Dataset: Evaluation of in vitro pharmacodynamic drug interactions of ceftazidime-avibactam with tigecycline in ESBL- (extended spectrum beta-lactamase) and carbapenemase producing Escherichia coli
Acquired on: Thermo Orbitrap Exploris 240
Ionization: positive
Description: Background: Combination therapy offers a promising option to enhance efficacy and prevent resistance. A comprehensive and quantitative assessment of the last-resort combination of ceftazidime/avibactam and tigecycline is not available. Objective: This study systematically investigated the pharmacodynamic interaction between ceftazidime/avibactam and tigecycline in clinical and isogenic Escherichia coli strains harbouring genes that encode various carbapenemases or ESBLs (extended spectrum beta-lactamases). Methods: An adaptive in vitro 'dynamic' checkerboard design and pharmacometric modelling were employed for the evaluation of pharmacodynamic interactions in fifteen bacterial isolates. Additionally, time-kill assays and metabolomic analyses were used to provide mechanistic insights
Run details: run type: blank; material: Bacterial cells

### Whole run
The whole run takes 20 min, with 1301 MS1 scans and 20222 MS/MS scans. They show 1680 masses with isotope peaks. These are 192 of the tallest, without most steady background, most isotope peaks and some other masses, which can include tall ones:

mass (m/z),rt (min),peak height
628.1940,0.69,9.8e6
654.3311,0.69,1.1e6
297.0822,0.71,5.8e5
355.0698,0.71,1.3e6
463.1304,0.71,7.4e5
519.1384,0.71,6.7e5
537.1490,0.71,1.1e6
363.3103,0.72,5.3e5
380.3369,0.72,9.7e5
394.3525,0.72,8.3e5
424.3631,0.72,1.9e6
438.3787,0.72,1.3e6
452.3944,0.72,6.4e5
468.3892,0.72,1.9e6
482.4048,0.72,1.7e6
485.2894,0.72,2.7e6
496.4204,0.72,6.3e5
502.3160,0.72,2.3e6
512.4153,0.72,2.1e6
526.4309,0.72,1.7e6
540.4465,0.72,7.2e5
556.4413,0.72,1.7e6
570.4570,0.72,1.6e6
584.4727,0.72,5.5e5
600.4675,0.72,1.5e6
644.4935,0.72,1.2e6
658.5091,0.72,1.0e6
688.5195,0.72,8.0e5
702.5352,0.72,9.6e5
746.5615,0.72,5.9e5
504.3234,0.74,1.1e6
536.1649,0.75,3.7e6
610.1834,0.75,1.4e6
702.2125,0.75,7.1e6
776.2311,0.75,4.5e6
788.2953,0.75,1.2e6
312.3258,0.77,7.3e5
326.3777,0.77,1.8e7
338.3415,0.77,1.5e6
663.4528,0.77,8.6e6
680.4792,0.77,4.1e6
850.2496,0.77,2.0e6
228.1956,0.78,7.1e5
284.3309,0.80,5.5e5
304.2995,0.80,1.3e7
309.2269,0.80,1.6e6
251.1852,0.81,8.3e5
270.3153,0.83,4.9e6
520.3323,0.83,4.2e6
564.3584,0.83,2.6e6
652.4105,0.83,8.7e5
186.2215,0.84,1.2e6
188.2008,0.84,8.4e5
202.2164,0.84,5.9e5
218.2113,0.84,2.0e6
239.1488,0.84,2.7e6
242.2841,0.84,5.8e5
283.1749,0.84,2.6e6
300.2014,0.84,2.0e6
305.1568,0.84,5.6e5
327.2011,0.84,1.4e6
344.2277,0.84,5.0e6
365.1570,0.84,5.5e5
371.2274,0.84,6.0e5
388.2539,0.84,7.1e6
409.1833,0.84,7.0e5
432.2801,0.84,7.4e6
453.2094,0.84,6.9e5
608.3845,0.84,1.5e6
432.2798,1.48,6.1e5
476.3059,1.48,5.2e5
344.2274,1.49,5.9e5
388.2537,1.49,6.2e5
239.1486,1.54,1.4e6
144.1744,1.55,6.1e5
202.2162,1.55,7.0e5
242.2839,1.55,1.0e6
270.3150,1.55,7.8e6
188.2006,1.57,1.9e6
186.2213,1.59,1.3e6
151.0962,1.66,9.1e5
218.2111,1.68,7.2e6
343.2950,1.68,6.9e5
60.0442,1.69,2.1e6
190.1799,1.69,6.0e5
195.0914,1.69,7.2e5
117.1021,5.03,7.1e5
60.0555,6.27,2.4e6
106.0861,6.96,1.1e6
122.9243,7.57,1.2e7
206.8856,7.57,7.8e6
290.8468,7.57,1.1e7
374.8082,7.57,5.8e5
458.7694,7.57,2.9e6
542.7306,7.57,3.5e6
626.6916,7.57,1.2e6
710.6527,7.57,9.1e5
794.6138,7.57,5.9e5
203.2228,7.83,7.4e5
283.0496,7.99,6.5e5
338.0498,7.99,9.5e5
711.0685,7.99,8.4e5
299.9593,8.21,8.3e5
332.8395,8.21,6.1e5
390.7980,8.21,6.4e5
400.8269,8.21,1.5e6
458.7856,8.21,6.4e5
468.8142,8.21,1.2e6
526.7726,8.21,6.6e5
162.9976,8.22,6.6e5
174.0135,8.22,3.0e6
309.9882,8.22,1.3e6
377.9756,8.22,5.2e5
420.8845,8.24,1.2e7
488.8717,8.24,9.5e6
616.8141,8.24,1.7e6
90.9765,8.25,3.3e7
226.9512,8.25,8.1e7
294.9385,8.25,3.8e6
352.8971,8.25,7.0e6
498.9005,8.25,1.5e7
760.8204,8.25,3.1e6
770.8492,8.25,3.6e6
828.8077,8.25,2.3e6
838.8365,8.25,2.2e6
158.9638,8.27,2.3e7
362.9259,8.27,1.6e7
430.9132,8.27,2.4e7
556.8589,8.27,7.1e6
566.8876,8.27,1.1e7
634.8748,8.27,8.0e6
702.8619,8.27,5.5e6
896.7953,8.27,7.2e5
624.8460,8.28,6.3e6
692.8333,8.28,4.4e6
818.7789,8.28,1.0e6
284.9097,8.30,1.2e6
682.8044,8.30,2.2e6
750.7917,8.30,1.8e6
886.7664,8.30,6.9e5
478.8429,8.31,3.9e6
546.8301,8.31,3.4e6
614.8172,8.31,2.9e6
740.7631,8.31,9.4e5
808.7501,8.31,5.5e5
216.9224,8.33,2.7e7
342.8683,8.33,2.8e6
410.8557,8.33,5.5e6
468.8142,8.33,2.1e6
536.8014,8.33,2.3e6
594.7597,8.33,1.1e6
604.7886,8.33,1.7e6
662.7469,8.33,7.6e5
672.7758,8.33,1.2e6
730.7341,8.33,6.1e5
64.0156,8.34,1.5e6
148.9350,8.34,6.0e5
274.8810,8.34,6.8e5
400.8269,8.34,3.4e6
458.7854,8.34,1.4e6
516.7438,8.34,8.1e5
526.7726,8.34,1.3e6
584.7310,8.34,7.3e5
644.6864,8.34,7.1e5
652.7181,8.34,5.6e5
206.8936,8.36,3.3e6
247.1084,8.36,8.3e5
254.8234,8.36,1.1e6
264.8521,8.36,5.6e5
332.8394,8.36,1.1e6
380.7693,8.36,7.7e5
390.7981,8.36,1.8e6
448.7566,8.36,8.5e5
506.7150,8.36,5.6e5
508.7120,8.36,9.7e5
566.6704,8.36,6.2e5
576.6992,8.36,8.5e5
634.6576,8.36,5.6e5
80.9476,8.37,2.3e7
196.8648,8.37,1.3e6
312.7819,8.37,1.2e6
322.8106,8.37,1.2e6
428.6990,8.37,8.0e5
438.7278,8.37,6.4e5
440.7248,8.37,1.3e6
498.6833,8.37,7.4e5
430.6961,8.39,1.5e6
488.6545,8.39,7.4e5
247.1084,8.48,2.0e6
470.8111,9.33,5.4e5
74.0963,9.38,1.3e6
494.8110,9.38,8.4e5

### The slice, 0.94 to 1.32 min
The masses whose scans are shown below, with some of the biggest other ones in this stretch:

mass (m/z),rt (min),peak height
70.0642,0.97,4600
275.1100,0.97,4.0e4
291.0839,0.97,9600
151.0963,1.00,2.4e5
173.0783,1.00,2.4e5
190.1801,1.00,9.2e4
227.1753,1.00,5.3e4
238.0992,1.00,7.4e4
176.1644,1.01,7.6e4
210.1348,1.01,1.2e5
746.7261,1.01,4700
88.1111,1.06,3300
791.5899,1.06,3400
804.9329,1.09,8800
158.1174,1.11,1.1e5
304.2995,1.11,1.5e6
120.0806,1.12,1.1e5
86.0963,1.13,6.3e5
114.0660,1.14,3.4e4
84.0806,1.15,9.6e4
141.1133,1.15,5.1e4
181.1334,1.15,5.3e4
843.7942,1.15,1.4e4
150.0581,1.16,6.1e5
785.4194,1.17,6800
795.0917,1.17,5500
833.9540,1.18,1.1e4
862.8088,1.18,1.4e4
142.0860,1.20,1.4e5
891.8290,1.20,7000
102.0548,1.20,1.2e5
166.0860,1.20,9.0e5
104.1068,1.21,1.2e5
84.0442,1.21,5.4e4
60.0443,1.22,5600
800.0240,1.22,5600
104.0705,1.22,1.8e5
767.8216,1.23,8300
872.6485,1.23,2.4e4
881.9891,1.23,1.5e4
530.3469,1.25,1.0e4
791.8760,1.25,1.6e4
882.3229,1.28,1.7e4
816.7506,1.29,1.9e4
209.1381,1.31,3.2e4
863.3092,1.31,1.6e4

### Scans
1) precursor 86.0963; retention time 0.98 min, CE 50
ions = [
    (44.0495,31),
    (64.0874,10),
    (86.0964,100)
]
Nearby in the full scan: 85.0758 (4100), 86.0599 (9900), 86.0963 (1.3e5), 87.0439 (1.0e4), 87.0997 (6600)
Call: Composition C5H12N+; not identified further. A better scan would help confirm this. (p = 0.98).
Peaks:
44.0495: C2H6N+
86.0964: C5H12N+ precursor
Chance of each structure for C5H11N [M+H]+:
pentan-2-imine, CCCC(C)=N: 12%
2-methylbutan-1-imine, CCC(C)C=N: 3%
none of these: 85%

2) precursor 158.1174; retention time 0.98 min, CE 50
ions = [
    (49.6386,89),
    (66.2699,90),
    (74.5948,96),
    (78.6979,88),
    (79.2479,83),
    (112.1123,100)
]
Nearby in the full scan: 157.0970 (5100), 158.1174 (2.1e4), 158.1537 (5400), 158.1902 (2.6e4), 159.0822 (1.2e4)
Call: Composition C8H16NO2+; not identified further. A better scan would help confirm this. Much of the strong signal is not assigned to this ion. The spectrum may be mixed.

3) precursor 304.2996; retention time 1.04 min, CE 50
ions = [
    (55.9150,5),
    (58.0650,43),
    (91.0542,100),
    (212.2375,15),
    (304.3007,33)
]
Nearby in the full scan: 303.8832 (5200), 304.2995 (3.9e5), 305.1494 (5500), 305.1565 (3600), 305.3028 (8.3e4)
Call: Benzododecinium, CCCCCCCCCCCC[N+](C)(C)Cc1ccccc1 or a close isomer (C21H38N, [M]+). (p = 0.97). Class: Benzene and substituted derivatives.
Peaks:
58.0650: C3H8N+
91.0542: C7H7+
212.2375: C14H30N+
304.3007: C21H38N+ precursor

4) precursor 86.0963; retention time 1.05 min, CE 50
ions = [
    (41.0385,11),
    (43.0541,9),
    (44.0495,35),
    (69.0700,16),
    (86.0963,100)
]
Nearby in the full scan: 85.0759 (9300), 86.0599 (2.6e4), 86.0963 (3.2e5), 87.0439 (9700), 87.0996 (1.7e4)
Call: Composition C5H12N+; not identified further. Possibly formed in the source. (p = 1.00).
Peaks:
41.0385: C3H5+
43.0541: C3H7+
44.0495: C2H6N+
69.0700: C5H9+
86.0963: C5H12N+ precursor

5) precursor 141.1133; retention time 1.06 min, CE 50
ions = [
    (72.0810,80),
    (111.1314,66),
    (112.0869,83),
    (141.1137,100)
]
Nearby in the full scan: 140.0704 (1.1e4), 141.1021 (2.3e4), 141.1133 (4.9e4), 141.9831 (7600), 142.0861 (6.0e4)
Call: C6H13N4+; most likely C6H12N4 as [M+H]+. No structure assigned. (p = 0.79).
Peaks:
72.0810: C4H10N+
112.0869: C5H10N3+
141.1137: C6H13N4+ precursor
Chance of each structure for C6H12N4 [M+H]+:
Methenamine, C1N2CN3CN1CN(C2)C3: 26%
1,3,4,6-tetramethyl-1,2,4,5-tetrazine, CC1=NN(C)C(C)=NN1C: 5%
none of these: 69%

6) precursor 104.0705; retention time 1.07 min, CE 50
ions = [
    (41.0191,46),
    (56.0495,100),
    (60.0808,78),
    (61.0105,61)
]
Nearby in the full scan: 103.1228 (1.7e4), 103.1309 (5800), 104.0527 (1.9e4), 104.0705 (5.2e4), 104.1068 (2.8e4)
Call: C4H10NO2+; most likely C4H9NO2 as [M+H]+. No structure assigned. (p = 0.71).
Peaks:
56.0495: C3H6N+
60.0808: C3H10N+

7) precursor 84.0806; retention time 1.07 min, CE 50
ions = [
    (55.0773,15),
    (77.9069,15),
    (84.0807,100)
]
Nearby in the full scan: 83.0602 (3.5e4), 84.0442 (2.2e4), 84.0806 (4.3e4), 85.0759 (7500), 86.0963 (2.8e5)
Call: Composition C5H10N+; not identified further. A better scan would help confirm this.

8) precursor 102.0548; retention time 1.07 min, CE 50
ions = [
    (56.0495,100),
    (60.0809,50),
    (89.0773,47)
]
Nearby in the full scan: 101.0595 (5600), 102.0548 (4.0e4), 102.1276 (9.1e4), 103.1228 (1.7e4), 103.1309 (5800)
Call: C4H8NO2+; most likely C4H7NO2 as [M+H]+. No structure assigned. (p = 0.85) Class: Carboxylic acids and derivatives. The spectrum may be mixed.
Peaks:
56.0495: C3H6N+
Chance of each structure for C4H7NO2 [M+H]+:
Homoserine lactone, NC1CCOC1=O: 9%
3-amino-3-methyloxetan-2-one, CC1(N)COC1=O: 3%
2-aminobut-3-enoic acid, C=CC(N)C(=O)O: 3%
none of these: 85%

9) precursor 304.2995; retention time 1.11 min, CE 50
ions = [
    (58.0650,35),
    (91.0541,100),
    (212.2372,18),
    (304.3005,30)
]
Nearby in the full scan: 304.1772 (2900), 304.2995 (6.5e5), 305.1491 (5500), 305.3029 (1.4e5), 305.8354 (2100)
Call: Benzododecinium, CCCCCCCCCCCC[N+](C)(C)Cc1ccccc1 or a close isomer (C21H38N, [M]+). (p = 0.97). Class: Benzene and substituted derivatives.
Peaks:
58.0650: C3H8N+
91.0541: C7H7+
212.2372: C14H30N+
304.3005: C21H38N+ precursor

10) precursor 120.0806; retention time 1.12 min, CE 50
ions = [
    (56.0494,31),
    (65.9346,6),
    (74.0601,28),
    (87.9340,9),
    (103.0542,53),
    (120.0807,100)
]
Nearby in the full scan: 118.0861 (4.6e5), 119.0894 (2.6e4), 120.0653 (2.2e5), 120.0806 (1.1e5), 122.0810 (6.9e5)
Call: Composition C8H10N+; not identified further. (p = 0.98).
Peaks:
56.0494: C3H6N+
103.0542: C8H7+
120.0807: C8H10N+ precursor

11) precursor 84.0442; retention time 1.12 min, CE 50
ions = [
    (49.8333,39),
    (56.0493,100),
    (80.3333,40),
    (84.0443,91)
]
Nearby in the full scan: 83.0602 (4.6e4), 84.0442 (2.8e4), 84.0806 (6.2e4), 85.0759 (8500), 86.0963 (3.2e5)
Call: C4H6NO+; most likely C4H5NO as [M+H]+. No structure assigned. A better scan would help confirm this. (p = 0.75) The spectrum may be mixed.
Peaks:
56.0493: C3H6N+
84.0443: C4H6NO+ precursor

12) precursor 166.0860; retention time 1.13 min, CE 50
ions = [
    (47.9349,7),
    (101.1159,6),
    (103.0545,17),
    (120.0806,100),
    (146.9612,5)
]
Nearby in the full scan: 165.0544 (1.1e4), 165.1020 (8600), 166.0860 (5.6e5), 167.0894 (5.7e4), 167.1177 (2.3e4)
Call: C9H12NO2+; most likely C9H11NO2 as [M+H]+. No structure assigned. (p = 0.97).
Peaks:
103.0545: C8H7+
120.0806: C8H10N+
Chance of each structure for C9H11NO2 [M+H]+:
Phenylalanine, NC(Cc1ccccc1)C(=O)O: 26%
Atrolactamide, CC(O)(C(N)=O)c1ccccc1: 4%
none of these: 70%

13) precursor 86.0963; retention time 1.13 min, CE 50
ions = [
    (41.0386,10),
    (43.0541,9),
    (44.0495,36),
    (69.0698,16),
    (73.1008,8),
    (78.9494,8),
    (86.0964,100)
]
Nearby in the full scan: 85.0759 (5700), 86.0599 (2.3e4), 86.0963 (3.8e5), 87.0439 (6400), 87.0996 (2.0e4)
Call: Composition C5H12N+; not identified further. (p = 1.00).
Peaks:
41.0386: C3H5+
43.0541: C3H7+
44.0495: C2H6N+
69.0698: C5H9+
86.0964: C5H12N+ precursor

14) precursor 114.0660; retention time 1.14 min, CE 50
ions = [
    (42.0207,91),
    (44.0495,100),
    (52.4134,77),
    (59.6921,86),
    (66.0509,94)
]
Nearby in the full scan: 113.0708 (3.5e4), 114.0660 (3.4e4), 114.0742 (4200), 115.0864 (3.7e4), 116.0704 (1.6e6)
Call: Composition C4H8N3O+; not identified further. Much of the strong signal is not assigned to this ion. The spectrum may be mixed.

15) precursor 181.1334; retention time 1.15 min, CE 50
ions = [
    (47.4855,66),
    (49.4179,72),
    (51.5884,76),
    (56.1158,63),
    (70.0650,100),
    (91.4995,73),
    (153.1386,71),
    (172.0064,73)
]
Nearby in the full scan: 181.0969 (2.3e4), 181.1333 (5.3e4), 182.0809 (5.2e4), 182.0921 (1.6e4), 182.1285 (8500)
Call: C10H17N2O+; most likely C10H16N2O as [M+H]+. No structure assigned. Much of the strong signal is not assigned to this ion.

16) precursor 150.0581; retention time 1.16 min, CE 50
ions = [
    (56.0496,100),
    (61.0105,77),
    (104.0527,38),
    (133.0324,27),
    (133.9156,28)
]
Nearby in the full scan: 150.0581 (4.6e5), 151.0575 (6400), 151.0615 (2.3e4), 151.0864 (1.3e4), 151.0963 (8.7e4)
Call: C5H12NO2S+; most likely C5H11NO2S as [M+H]+. No structure assigned. (p = 0.77).
Peaks:
56.0496: C3H6N+
61.0105: C2H5S+
104.0527: C4H10NS+
133.0324: C5H9O2S+
Chance of each structure for C5H11NO2S [M+H]+:
Methionine, CSCCC(N)C(=O)O: 32%
none of these: 68%

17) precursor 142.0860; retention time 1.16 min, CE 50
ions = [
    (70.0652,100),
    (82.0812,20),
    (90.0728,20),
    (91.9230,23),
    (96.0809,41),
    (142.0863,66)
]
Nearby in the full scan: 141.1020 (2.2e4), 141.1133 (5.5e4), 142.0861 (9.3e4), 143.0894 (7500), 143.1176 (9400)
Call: Composition C7H12NO2+; not identified further. (p = 0.99).
Peaks:
70.0652: C4H8N+
96.0809: C6H10N+
142.0863: C7H12NO2+ precursor

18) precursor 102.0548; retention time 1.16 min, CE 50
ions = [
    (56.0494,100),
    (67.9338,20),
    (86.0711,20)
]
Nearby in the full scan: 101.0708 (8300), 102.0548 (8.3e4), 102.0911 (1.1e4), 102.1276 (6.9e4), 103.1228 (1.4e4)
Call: C4H8NO2+; most likely C4H7NO2 as [M+H]+. No structure assigned. (p = 0.73). Class: Carboxylic acids and derivatives.
Peaks:
56.0494: C3H6N+

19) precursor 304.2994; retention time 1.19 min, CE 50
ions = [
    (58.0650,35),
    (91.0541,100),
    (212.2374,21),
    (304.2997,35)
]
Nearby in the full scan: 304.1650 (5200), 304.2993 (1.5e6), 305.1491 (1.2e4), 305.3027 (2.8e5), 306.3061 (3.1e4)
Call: Composition C21H38N+; not identified further. (p = 1.00). Class: Benzene and substituted derivatives.
Peaks:
58.0650: C3H8N+
91.0541: C7H7+
212.2374: C14H30N+
304.2997: C21H38N+ precursor

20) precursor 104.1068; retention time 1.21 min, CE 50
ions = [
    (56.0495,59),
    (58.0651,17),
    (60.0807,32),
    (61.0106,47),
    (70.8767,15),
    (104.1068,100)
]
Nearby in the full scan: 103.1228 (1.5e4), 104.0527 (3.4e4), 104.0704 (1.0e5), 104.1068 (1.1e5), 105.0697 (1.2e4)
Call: Composition C5H14NO+; not identified further. (p = 0.98). Class: Organonitrogen compounds.
Peaks:
56.0495: C3H6N+
58.0651: C3H8N+
60.0807: C3H10N+
104.1068: C5H14NO+ precursor

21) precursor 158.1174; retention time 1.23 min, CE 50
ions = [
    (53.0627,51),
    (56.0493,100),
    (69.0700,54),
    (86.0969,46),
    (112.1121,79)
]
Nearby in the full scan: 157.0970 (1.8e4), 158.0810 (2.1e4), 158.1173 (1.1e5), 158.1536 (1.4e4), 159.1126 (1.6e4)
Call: C8H16NO2+; most likely C8H15NO2 as [M+H]+. No structure assigned. (p = 0.81). Class: Carboxylic acids and derivatives.
Peaks:
56.0493: C3H6N+
69.0700: C5H9+
86.0969: C5H12N+
112.1121: C7H14N+

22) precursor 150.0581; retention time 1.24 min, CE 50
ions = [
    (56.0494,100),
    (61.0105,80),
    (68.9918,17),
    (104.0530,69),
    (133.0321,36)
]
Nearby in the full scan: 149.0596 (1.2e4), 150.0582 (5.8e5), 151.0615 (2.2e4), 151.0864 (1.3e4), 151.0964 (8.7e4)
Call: [M+H]+ of C5H11NO2S: Methionine, CSCCC(N)C(=O)O. (p = 0.90). Class: Carboxylic acids and derivatives.
Peaks:
56.0494: C3H6N+
61.0105: C2H5S+
104.0530: C4H10NS+
133.0321: C5H9O2S+
Chance of each structure for C5H11NO2S [M+H]+:
Methionine, CSCCC(N)C(=O)O: 90%
none of these: 10%

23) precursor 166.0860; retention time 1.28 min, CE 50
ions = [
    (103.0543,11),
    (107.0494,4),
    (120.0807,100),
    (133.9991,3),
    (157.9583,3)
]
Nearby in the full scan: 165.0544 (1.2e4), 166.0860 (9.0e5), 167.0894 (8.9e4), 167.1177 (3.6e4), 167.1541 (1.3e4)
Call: [M+H]+ of C9H11NO2: Phenylalanine, NC(Cc1ccccc1)C(=O)O. (p = 0.94). Class: Carboxylic acids and derivatives.
Peaks:
103.0543: C8H7+
120.0807: C8H10N+ phenylalanine immonium
Chance of each structure for C9H11NO2 [M+H]+:
Phenylalanine, NC(Cc1ccccc1)C(=O)O: 94%
none of these: 6%

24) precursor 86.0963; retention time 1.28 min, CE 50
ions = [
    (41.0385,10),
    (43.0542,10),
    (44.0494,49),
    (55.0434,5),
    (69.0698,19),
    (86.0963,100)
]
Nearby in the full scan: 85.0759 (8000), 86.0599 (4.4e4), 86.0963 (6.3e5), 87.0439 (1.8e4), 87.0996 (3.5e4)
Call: Composition C5H12N+; not identified further. Possibly formed in the source. (p = 1.00).
Peaks:
41.0385: C3H5+
43.0542: C3H7+
44.0494: C2H6N+
69.0698: C5H9+
86.0963: C5H12N+ precursor

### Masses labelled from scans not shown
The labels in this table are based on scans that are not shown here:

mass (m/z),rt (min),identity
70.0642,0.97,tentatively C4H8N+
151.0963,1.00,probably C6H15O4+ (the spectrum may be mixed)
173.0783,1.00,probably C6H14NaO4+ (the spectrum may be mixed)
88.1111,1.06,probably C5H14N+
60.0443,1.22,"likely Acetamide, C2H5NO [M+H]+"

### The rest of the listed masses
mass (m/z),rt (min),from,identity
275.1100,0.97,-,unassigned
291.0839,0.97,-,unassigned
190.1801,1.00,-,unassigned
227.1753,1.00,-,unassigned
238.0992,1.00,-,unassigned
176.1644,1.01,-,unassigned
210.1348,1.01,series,"likely a PEG-type polymer or detergent, in a series 44.026 Da apart in neutral mass"
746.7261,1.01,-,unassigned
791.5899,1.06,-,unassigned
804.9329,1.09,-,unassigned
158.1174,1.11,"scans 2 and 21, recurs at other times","probably C8H15NO2 [M+H]+ (perhaps background, or a peak's tail)"
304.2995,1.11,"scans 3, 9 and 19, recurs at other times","Benzododecinium or an isomer, C21H38N [M]+, usually a lab contaminant (perhaps background, or a peak's tail)"
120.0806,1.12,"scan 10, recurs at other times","C8H10N+ (perhaps background, or a peak's tail)"
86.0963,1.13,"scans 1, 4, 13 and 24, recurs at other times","probably C5H12N+ (perhaps background, or a peak's tail)"
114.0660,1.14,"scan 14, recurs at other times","probably C4H8N3O+ (the spectrum may be mixed) (perhaps background, or a peak's tail)"
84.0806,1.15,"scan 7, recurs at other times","probably C5H10N+ (perhaps background, or a peak's tail)"
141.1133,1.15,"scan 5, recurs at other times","probably C6H12N4 [M+H]+ (perhaps background, or a peak's tail)"
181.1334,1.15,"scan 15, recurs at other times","probably C10H16N2O [M+H]+ (the spectrum may be mixed) (perhaps background, or a peak's tail)"
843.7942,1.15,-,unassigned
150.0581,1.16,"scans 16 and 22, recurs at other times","Methionine, C5H11NO2S [M+H]+ (perhaps background, or a peak's tail)"
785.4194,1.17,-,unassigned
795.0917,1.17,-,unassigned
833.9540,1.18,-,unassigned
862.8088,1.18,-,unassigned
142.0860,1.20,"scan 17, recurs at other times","C7H12NO2+ (perhaps background, or a peak's tail)"
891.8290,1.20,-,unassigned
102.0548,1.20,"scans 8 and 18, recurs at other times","probably C4H7NO2 [M+H]+ (the spectrum may be mixed) (perhaps background, or a peak's tail)"
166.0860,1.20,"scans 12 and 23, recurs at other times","Phenylalanine, C9H11NO2 [M+H]+ (perhaps background, or a peak's tail)"
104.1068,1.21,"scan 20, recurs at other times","C5H14NO+ (perhaps background, or a peak's tail)"
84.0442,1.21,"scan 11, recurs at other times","probably C4H5NO [M+H]+ (the spectrum may be mixed) (perhaps background, or a peak's tail)"
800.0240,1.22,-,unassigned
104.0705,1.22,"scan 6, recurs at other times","probably C4H9NO2 [M+H]+ (perhaps background, or a peak's tail)"
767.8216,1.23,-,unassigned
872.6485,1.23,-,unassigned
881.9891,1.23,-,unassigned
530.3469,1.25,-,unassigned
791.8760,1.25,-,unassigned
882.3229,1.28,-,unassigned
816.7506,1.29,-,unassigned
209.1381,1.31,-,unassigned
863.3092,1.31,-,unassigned